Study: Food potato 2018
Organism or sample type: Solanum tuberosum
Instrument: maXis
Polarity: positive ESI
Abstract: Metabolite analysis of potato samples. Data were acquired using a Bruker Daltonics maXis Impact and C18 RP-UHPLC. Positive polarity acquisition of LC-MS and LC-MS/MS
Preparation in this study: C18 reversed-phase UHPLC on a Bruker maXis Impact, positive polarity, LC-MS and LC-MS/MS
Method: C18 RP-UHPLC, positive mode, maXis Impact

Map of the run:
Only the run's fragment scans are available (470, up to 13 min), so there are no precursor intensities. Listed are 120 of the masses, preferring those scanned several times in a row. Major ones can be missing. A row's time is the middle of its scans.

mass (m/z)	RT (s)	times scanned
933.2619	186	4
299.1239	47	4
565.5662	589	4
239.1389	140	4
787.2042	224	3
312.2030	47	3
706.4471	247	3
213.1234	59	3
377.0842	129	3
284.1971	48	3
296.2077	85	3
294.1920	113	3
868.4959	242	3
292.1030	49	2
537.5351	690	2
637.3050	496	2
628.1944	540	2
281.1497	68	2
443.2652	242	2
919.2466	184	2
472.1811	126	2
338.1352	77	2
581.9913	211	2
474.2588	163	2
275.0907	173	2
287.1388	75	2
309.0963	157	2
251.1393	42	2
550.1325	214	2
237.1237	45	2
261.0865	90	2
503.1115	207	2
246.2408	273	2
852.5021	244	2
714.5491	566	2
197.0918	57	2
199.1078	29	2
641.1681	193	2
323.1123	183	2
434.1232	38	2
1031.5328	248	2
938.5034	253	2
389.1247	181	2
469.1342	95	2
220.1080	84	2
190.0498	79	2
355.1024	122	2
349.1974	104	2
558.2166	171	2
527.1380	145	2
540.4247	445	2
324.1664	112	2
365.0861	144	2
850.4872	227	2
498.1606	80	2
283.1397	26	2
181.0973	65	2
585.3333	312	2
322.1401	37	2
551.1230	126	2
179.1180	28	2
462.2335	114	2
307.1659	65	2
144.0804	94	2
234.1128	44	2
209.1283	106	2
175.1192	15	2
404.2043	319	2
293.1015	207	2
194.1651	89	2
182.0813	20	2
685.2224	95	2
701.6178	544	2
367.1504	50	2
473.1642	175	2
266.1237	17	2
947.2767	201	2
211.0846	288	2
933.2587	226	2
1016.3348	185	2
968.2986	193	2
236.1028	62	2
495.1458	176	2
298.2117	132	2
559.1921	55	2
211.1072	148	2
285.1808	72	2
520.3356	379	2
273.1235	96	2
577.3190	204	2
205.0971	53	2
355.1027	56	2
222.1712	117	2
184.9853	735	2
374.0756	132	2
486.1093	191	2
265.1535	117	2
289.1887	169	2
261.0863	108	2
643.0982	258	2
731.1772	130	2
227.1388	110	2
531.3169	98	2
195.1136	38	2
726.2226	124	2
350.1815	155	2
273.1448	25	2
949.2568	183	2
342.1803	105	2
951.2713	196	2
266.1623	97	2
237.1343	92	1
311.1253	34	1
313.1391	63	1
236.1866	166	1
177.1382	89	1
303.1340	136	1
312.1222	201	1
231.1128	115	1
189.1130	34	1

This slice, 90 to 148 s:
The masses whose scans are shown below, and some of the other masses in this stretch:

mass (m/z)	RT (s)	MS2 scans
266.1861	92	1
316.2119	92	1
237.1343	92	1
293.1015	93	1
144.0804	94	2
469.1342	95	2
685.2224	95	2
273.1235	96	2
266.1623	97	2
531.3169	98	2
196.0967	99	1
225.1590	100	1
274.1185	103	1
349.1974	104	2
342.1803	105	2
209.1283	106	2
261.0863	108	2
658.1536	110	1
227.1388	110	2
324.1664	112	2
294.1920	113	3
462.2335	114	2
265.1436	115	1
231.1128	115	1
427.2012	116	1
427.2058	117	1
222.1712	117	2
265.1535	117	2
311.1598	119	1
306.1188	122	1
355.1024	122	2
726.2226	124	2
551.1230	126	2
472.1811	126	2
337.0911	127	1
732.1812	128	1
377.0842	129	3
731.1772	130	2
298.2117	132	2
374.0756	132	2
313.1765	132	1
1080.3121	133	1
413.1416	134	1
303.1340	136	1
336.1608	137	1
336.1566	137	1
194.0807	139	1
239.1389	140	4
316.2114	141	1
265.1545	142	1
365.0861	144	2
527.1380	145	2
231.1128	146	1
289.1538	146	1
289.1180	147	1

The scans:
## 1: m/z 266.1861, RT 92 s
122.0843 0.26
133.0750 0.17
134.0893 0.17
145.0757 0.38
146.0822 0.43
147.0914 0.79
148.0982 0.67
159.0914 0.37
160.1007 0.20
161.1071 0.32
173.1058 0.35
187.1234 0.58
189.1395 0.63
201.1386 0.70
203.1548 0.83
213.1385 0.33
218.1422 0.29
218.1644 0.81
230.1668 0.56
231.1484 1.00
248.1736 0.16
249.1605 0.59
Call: Best ion formula, uncertain: C14H24N3O2+. Confidence 0.56.
Peaks: m/z 249.1605 C14H21N2O2+ | m/z 248.1736 C14H22N3O+ | m/z 231.1484 C14H19N2O+ | m/z 218.1644 C13H20N3+ | m/z 218.1422 C13H18N2O+• | m/z 213.1385 C14H17N2+ | m/z 203.1548 C13H19N2+ | m/z 201.1386 C13H17N2+ | m/z 189.1395 C12H17N2+ | m/z 187.1234 C12H15N2+ | m/z 173.1058 C11H13N2+ | m/z 161.1071 C10H13N2+ | m/z 148.0982 C9H12N2+• | m/z 147.0914 C9H11N2+ | m/z 145.0757 C9H9N2+ | m/z 133.0750 C8H9N2+ | m/z 122.0843 C7H10N2+•

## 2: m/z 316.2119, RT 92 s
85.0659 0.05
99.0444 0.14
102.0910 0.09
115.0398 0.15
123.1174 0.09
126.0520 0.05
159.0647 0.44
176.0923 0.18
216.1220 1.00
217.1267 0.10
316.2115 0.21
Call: [M+H]+ of C16H29NO5; best candidate, uncertain: COC(=O)CCC(=O)OCCN1C(C)(C)CC(O)CC1(C)C. Confidence 0.64.
Peaks: m/z 316.2115 C16H30NO5+ (precursor) | m/z 216.1220 C10H18NO4+ | m/z 176.0923 C7H14NO4+ | m/z 159.0647 C7H11O4+ | m/z 123.1174 C9H15+ | m/z 115.0398 C5H7O3+ | m/z 102.0910 C5H12NO+ | m/z 99.0444 C5H7O2+
Ranked candidates for C16H29NO5 [M+H]+: COC(=O)CCC(=O)OCCN1C(C)(C)CC(O)CC1(C)C (64%) | C=C(CC(=O)OC)OOCCN1C(C)(C)CC(O)CC1(C)C (6%) | COC(=O)CCC(=O)OCCN1C(C)(C)CCC(O)C1(C)C (3%) | not listed (27%)

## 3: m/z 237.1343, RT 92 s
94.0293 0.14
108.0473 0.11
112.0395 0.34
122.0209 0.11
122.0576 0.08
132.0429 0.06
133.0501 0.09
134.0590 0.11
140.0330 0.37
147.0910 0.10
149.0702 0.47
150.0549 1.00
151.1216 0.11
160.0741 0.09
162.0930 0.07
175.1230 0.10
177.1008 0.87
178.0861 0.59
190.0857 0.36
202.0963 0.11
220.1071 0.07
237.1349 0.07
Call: Best ion formula, uncertain: C11H17N4O2+. The call may need more than this one scan. Confidence 0.58.
Peaks: m/z 237.1349 C11H17N4O2+ (precursor) | m/z 220.1071 C11H14N3O2+ | m/z 202.0963 C11H12N3O+ | m/z 178.0861 C10H12NO2+ | m/z 177.1008 C10H13N2O+ | m/z 151.1216 C9H15N2+ | m/z 150.0549 C8H8NO2+ | m/z 149.0702 C8H9N2O+ | m/z 147.0910 C9H11N2+ | m/z 140.0330 C4H4N4O2+• | m/z 134.0590 C8H8NO+ | m/z 133.0501 C6H5N4+ | m/z 122.0209 C4H2N4O+• | m/z 112.0395 C5H6NO2+ | m/z 94.0293 C5H4NO+

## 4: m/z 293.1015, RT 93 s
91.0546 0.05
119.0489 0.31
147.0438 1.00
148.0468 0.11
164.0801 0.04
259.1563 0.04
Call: Best ion formula, uncertain: C15H17O6+. May be an in-source fragment. Confidence 0.83.
Peaks: m/z 147.0438 C9H7O2+ | m/z 119.0489 C8H7O+ | m/z 91.0546 C7H7+

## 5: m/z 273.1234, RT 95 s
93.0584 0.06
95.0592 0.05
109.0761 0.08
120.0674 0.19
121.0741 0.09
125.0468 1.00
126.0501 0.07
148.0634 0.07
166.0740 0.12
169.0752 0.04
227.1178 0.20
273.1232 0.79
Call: Ion C15H17N2O3+, likely [M+H]+ of C15H16N2O3; structure open. Confidence 0.96.
Peaks: m/z 273.1232 C15H17N2O3+ (precursor) | m/z 227.1178 C14H15N2O+ | m/z 169.0752 C11H9N2+ | m/z 166.0740 C8H10N2O2+• | m/z 125.0468 C6H7NO2+• | m/z 120.0674 C7H8N2+• | m/z 109.0761 C6H9N2+ | m/z 95.0592 C5H7N2+

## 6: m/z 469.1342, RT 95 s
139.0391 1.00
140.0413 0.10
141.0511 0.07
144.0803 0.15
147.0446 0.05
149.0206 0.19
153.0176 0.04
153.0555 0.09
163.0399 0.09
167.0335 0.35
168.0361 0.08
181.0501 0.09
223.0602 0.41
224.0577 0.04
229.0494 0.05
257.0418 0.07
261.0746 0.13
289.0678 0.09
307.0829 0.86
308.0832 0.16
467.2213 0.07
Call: Ion C21H25O12+, likely [M+H]+ of C21H24O12; structure open. Confidence 0.99.
Peaks: m/z 307.0829 C15H15O7+ | m/z 261.0746 C14H13O5+ | m/z 229.0494 C13H9O4+ | m/z 223.0602 C11H11O5+ | m/z 181.0501 C9H9O4+ | m/z 167.0335 C8H7O4+ | m/z 163.0399 C9H7O3+ | m/z 153.0555 C8H9O3+ | m/z 153.0176 C7H5O4+ | m/z 147.0446 C9H7O2+ | m/z 139.0391 C7H7O3+

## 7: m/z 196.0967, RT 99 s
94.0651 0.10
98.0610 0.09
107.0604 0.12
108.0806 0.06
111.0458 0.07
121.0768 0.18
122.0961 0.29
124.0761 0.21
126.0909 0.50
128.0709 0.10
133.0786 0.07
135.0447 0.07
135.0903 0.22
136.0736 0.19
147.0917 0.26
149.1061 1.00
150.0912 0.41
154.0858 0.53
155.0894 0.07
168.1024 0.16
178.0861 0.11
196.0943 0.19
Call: Best ion formula, uncertain: C10H14NO3+. Confidence 0.89.
Peaks: m/z 196.0943 C10H14NO3+ (precursor) | m/z 178.0861 C10H12NO2+ | m/z 168.1024 C9H14NO2+ | m/z 154.0858 C8H12NO2+ | m/z 150.0912 C9H12NO+ | m/z 135.0447 C8H7O2+ | m/z 128.0709 C6H10NO2+ | m/z 126.0909 C7H12NO+ | m/z 124.0761 C7H10NO+ | m/z 122.0961 C8H12N+ | m/z 108.0806 C7H10N+ | m/z 98.0610 C5H8NO+ | m/z 94.0651 C6H8N+

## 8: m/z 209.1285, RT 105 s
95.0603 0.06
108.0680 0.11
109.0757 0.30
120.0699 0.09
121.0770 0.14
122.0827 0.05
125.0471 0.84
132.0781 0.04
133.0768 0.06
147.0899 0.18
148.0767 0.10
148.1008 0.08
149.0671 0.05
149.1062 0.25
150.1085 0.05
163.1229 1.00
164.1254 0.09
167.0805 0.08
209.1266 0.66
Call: Ion formula C11H17N2O2+; adduct and structure open. Confidence 0.99.
Peaks: m/z 209.1266 C11H17N2O2+ (precursor) | m/z 167.0805 C8H11N2O2+ | m/z 163.1229 C10H15N2+ | m/z 149.1062 C9H13N2+ | m/z 148.0767 C9H10NO+ | m/z 133.0768 C8H9N2+ | m/z 125.0471 C6H7NO2+• | m/z 121.0770 C7H9N2+ | m/z 109.0757 C6H9N2+ | m/z 108.0680 C6H8N2+• | m/z 95.0603 C5H7N2+

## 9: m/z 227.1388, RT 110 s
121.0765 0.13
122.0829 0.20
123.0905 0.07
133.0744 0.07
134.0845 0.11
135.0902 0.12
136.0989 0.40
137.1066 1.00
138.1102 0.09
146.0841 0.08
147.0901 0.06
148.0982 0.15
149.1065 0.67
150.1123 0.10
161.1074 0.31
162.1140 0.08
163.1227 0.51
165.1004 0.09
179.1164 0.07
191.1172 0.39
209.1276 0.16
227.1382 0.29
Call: Ion formula C11H19N2O3+; adduct and structure open. Confidence 1.00.
Peaks: m/z 227.1382 C11H19N2O3+ (precursor) | m/z 209.1276 C11H17N2O2+ | m/z 191.1172 C11H15N2O+ | m/z 179.1164 C10H15N2O+ | m/z 163.1227 C10H15N2+ | m/z 161.1074 C10H13N2+ | m/z 149.1065 C9H13N2+ | m/z 148.0982 C9H12N2+• | m/z 137.1066 C8H13N2+ | m/z 136.0989 C8H12N2+• | m/z 135.0902 C8H11N2+ | m/z 134.0845 C8H10N2+• | m/z 123.0905 C7H11N2+ | m/z 122.0829 C7H10N2+• | m/z 121.0765 C7H9N2+

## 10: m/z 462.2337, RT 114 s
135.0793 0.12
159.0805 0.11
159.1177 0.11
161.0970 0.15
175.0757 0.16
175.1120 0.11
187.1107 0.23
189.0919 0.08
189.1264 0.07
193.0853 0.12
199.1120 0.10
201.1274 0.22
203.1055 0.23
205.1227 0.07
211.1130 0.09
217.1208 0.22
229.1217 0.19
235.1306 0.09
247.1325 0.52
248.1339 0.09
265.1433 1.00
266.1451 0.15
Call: Ion C21H36NO10+, likely [M+NH4]+ of C21H32O10; structure open. Confidence 0.97.
Peaks: m/z 265.1433 C15H21O4+ | m/z 247.1325 C15H19O3+ | m/z 229.1217 C15H17O2+ | m/z 217.1208 C14H17O2+ | m/z 211.1130 C15H15O+ | m/z 205.1227 C13H17O2+ | m/z 203.1055 C13H15O2+ | m/z 201.1274 C14H17O+ | m/z 199.1120 C14H15O+ | m/z 193.0853 C11H13O3+ | m/z 189.1264 C13H17O+ | m/z 189.0919 C12H13O2+ | m/z 187.1107 C13H15O+ | m/z 175.1120 C12H15O+ | m/z 175.0757 C11H11O2+ | m/z 161.0970 C11H13O+ | m/z 159.1177 C12H15+ | m/z 159.0805 C11H11O+ | m/z 135.0793 C9H11O+
Ranked candidates for C21H32O10 [M+NH4]+: dihydrophaseic acid 4-O-glucoside, CC(C=CC1(O)C2(C)COC1(C)CC(OC1OC(CO)C(O)C(O)C1O)C2)=CC(=O)O (27%) | CC1C2(OC3OC(CO)C(O)C(O)C3O)CC34CC(=O)OC3(CC(O)C4C)C1(C)CO2 (5%) | not listed (68%)

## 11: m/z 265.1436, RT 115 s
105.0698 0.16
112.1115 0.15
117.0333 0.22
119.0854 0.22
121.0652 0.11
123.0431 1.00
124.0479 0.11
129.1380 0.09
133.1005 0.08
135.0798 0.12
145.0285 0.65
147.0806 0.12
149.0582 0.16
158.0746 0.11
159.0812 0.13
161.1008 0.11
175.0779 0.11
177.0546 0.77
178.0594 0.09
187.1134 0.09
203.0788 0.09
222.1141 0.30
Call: Best ion formula, uncertain: C15H21O4+. Confidence 0.74.
Peaks: m/z 177.0546 C10H9O3+ | m/z 159.0812 C11H11O+ | m/z 147.0806 C10H11O+ | m/z 145.0285 C9H5O2+ | m/z 135.0798 C9H11O+ | m/z 133.1005 C10H13+ | m/z 123.0431 C7H7O2+ | m/z 121.0652 C8H9O+ | m/z 119.0854 C9H11+ | m/z 117.0333 C8H5O+ | m/z 105.0698 C8H9+

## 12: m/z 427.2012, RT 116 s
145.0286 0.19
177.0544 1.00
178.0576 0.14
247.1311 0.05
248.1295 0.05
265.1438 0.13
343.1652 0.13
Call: Formula candidates: C19H31N4O5S+ 0.19; C20H32N2O6P+ 0.11.

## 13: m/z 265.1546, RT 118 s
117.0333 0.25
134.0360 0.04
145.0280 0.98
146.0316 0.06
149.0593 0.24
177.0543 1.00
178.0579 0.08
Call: [M+H]+, C14H20N2O3, COc1cc(C=CC(=O)NCCCCN)ccc1O, Feruloylputrescine [level 2].
Peaks: m/z 177.0543 C10H9O3+ feruloyl acylium | m/z 149.0593 C9H9O2+ | m/z 145.0280 C9H5O2+ | m/z 117.0333 C8H5O+

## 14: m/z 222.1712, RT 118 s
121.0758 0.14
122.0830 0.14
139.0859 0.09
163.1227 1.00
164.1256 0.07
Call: Ion C11H20N5+, likely [M+H]+ of C11H19N5; structure open. Confidence 0.99.
Peaks: m/z 163.1227 C10H15N2+ | m/z 122.0830 C7H10N2+• | m/z 121.0758 C7H9N2+

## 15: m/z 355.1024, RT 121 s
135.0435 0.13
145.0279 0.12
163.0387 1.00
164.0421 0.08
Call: [M+H]+ of Chlorogenic Acid (C16H18O9); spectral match. c1(O)cc(C=CC(=O)OC2CC(O)(C(=O)O)CC(O)C2O)ccc1O Alternative with the same formula: Cryptochlorogenic acid (O=C(C=Cc1ccc(O)c(O)c1)OC1C(O)CC(O)(C(=O)O)CC1O).
Peaks: m/z 163.0387 C9H7O3+ | m/z 145.0279 C9H5O2+ | m/z 135.0435 C8H7O2+

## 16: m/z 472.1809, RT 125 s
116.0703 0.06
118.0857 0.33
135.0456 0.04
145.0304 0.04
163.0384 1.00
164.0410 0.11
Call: Ion formula C21H30NO11+; adduct and structure open. Confidence 0.94.
Peaks: m/z 163.0384 C9H7O3+ | m/z 118.0857 C5H12NO2+ | m/z 116.0703 C5H10NO2+

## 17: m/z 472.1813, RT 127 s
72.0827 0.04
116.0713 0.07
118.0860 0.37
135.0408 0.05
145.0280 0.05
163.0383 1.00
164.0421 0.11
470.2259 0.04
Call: Ion C21H30NO11+, likely [M+H]+ of C21H29NO11; structure open. Confidence 0.84.
Peaks: m/z 163.0383 C9H7O3+ | m/z 145.0280 C9H5O2+ | m/z 118.0860 C5H12NO2+ | m/z 116.0713 C5H10NO2+

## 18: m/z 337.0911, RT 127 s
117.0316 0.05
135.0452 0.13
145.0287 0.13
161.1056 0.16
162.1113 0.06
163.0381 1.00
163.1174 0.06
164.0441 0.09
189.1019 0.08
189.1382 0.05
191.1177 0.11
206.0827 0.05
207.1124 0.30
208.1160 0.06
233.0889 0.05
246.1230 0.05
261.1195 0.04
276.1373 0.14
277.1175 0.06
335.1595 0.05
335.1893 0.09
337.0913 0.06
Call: Ion C16H17O8+, likely [M+H]+ of C16H16O8; structure open. Confidence 0.90.
Peaks: m/z 337.0913 C16H17O8+ (precursor) | m/z 163.0381 C9H7O3+ | m/z 145.0287 C9H5O2+
Ranked candidates: Chlorogenic Acid, O=C(C=Cc1ccc(O)c(O)c1)OC1CC(O)(C(=O)O)CC(O)C1O as [M+H-H2O]+ (7%) | O=C(C=Cc1ccc(O)c(O)c1)OC1C(O)CC2CC1(O)C(=O)O2 as [M+H]+ (3%) | not listed (90%)

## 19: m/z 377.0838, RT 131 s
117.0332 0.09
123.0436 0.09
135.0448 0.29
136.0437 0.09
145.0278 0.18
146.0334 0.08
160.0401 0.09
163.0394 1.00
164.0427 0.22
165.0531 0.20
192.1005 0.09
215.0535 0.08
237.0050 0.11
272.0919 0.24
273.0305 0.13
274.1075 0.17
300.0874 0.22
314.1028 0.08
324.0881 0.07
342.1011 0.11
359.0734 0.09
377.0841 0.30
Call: [M+Na]+ of C16H18O9; probably Chlorogenic Acid, O=C(C=Cc1ccc(O)c(O)c1)OC1CC(O)(C(=O)O)CC(O)C1O or a near isomer. Confidence 0.80.
Peaks: m/z 377.0841 C16H18NaO9+ (precursor) | m/z 359.0734 C16H16NaO8+ | m/z 165.0531 C7H10NaO3+ | m/z 163.0394 C9H7O3+ | m/z 145.0278 C9H5O2+ | m/z 135.0448 C8H7O2+ | m/z 123.0436 C7H7O2+ | m/z 117.0332 C8H5O+
Ranked candidates for C16H18O9 [M+Na]+: Chlorogenic Acid, O=C(C=Cc1ccc(O)c(O)c1)OC1CC(O)(C(=O)O)CC(O)C1O (22%) | 1-Caffeoylquinic acid, O=C(C=Cc1ccc(O)c(O)c1)OC1(C(=O)O)CC(O)C(O)C(O)C1 (9%) | Cryptochlorogenic acid, O=C(C=Cc1ccc(O)c(O)c1)OC1C(O)CC(O)(C(=O)O)CC1O (6%) | O=C(C=Cc1ccc(O)c(O)c1)OC(=O)C1(O)CC(O)C(O)C(O)C1 (4%) | not listed (59%)

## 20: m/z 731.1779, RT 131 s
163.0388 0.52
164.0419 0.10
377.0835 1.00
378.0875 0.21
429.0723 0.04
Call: Comes out with scan 19, and the two masses fit one molecule, C16H18O9, as [M+Na]+ there and [2M+Na]+ here. The ion is then C32H36NaO18+.
Peaks: m/z 163.0388 C9H7O3+

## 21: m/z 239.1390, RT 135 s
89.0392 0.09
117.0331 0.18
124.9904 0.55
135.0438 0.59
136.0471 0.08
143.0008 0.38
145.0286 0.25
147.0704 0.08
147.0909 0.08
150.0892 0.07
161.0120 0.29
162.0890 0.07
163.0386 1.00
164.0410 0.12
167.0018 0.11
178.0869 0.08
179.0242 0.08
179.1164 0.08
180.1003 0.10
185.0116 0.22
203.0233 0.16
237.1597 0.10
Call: Likely calcium adduct ion: CaC6H23N4O3+. Confidence 0.55.

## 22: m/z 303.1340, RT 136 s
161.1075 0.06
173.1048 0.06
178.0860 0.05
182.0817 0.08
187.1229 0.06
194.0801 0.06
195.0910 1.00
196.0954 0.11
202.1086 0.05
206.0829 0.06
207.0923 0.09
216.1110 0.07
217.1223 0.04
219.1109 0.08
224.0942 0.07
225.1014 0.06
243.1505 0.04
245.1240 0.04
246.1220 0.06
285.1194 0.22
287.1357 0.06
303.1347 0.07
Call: Best ion formula, uncertain: C16H19N2O4+. Confidence 0.61.
Peaks: m/z 303.1347 C16H19N2O4+ (precursor) | m/z 225.1014 C14H13N2O+ | m/z 219.1109 C12H15N2O2+ | m/z 217.1223 C14H17O2+ | m/z 207.0923 C14H11N2+ | m/z 195.0910 C13H11N2+ | m/z 194.0801 C10H12NO3+ | m/z 187.1229 C12H15N2+ | m/z 182.0817 C9H12NO3+ | m/z 178.0860 C10H12NO2+ | m/z 161.1075 C10H13N2+

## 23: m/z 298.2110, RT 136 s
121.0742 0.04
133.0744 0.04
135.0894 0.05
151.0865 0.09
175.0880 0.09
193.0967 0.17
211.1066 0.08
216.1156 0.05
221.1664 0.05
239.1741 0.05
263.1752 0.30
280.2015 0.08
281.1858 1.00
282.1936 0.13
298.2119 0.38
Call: Ion formula C15H28N3O3+; adduct and structure open. Confidence 0.99.
Peaks: m/z 282.1936 C15H26N2O3+• | m/z 281.1858 C15H25N2O3+ | m/z 280.2015 C15H26N3O2+ | m/z 263.1752 C15H23N2O2+ | m/z 239.1741 C13H23N2O2+ | m/z 211.1066 C10H15N2O3+ | m/z 151.0865 C8H11N2O+

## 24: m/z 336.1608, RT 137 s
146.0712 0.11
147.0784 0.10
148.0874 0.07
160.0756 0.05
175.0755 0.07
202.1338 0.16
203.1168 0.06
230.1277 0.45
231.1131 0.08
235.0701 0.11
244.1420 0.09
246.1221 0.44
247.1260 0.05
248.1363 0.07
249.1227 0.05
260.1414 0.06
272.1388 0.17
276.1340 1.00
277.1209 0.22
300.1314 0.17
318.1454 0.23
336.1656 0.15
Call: Likely calcium adduct ion: CaC17H28O4+. Confidence 0.67.

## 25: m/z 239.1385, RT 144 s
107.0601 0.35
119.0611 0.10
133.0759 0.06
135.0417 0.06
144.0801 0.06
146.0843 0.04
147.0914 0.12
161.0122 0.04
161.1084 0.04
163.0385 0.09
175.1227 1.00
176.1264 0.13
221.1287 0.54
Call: Ion C12H19N2O3+, likely [M+H]+ of C12H18N2O3; structure open. Confidence 0.98.
Peaks: m/z 221.1287 C12H17N2O2+ | m/z 175.1227 C11H15N2+ | m/z 147.0914 C9H11N2+ | m/z 144.0801 C10H10N+ | m/z 133.0759 C8H9N2+ | m/z 119.0611 C7H7N2+ | m/z 107.0601 C6H7N2+

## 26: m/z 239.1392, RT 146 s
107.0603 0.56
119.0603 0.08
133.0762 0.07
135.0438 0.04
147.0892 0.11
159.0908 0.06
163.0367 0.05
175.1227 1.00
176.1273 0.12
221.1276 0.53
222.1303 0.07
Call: Ion C12H19N2O3+, likely [M+H]+ of C12H18N2O3; structure open. Confidence 0.98.
Peaks: m/z 221.1276 C12H17N2O2+ | m/z 175.1227 C11H15N2+ | m/z 159.0908 C10H11N2+ | m/z 135.0438 C8H7O2+ | m/z 133.0762 C8H9N2+ | m/z 119.0603 C7H7N2+ | m/z 107.0603 C6H7N2+

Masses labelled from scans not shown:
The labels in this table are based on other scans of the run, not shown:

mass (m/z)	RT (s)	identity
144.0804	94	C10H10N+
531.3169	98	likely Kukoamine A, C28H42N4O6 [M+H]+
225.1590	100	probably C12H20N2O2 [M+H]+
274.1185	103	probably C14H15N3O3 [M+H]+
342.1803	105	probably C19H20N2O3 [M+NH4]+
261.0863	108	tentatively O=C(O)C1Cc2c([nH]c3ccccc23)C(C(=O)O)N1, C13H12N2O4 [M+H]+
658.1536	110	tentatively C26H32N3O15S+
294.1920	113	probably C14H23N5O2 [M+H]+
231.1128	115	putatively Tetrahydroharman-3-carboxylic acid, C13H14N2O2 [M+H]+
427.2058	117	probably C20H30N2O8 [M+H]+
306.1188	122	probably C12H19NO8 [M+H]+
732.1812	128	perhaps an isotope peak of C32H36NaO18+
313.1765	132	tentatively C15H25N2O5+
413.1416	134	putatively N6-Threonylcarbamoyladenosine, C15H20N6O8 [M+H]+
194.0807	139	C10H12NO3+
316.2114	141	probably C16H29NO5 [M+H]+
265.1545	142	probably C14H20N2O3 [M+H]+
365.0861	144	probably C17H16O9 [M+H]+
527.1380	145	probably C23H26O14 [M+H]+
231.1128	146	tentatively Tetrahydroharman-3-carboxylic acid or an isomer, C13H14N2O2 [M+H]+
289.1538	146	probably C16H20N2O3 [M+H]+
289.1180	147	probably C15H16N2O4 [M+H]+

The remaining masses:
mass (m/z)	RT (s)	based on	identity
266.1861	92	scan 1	tentatively C14H24N3O2+
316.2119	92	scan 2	tentatively COC(=O)CCC(=O)OCCN1C(C)(C)CC(O)CC1(C)C, C16H29NO5 [M+H]+, usually a lab contaminant
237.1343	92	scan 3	tentatively C11H17N4O2+
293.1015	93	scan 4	tentatively C15H17O6+
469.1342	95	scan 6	probably C21H24O12 [M+H]+
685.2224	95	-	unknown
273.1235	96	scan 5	probably C15H16N2O3 [M+H]+
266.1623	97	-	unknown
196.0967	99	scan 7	tentatively C10H14NO3+
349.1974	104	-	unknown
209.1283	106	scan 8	C11H17N2O2+
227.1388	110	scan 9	C11H19N2O3+
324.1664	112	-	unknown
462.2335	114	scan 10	probably C21H32O10 [M+NH4]+
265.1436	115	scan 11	tentatively C15H21O4+
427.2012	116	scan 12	unknown
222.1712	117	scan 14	probably C11H19N5 [M+H]+
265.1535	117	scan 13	putatively Feruloylputrescine, C14H20N2O3 [M+H]+
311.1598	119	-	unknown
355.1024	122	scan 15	putatively Chlorogenic Acid or an isomer, C16H18O9 [M+H]+
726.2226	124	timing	probably [2M+NH4]+ of the molecule that gives 355.1024 (putatively Chlorogenic Acid or an isomer)
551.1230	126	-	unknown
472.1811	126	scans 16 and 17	probably C21H29NO11 [M+H]+
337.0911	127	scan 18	probably C16H16O8 [M+H]+
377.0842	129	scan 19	likely Chlorogenic Acid or an isomer, C16H18O9 [M+Na]+
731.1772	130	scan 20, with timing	probably [2M+Na]+ of the molecule that gives 377.0842 (likely Chlorogenic Acid or an isomer)
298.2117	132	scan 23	C15H28N3O3+
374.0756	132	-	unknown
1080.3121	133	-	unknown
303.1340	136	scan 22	tentatively C16H19N2O4+
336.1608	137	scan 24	probably a calcium adduct ion
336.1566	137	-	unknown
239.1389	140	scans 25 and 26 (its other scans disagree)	probably C12H18N2O3 [M+H]+

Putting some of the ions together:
- At 122 s, 2 masses probably come from one molecule, putatively Chlorogenic Acid or an isomer (C16H18O9): 355.1024 [M+H]+ and 726.2226 [2M+NH4]+.
- At 129 s, 2 masses probably come from one molecule, likely Chlorogenic Acid or an isomer (C16H18O9): 377.0842 [M+Na]+ and 731.1772 [2M+Na]+.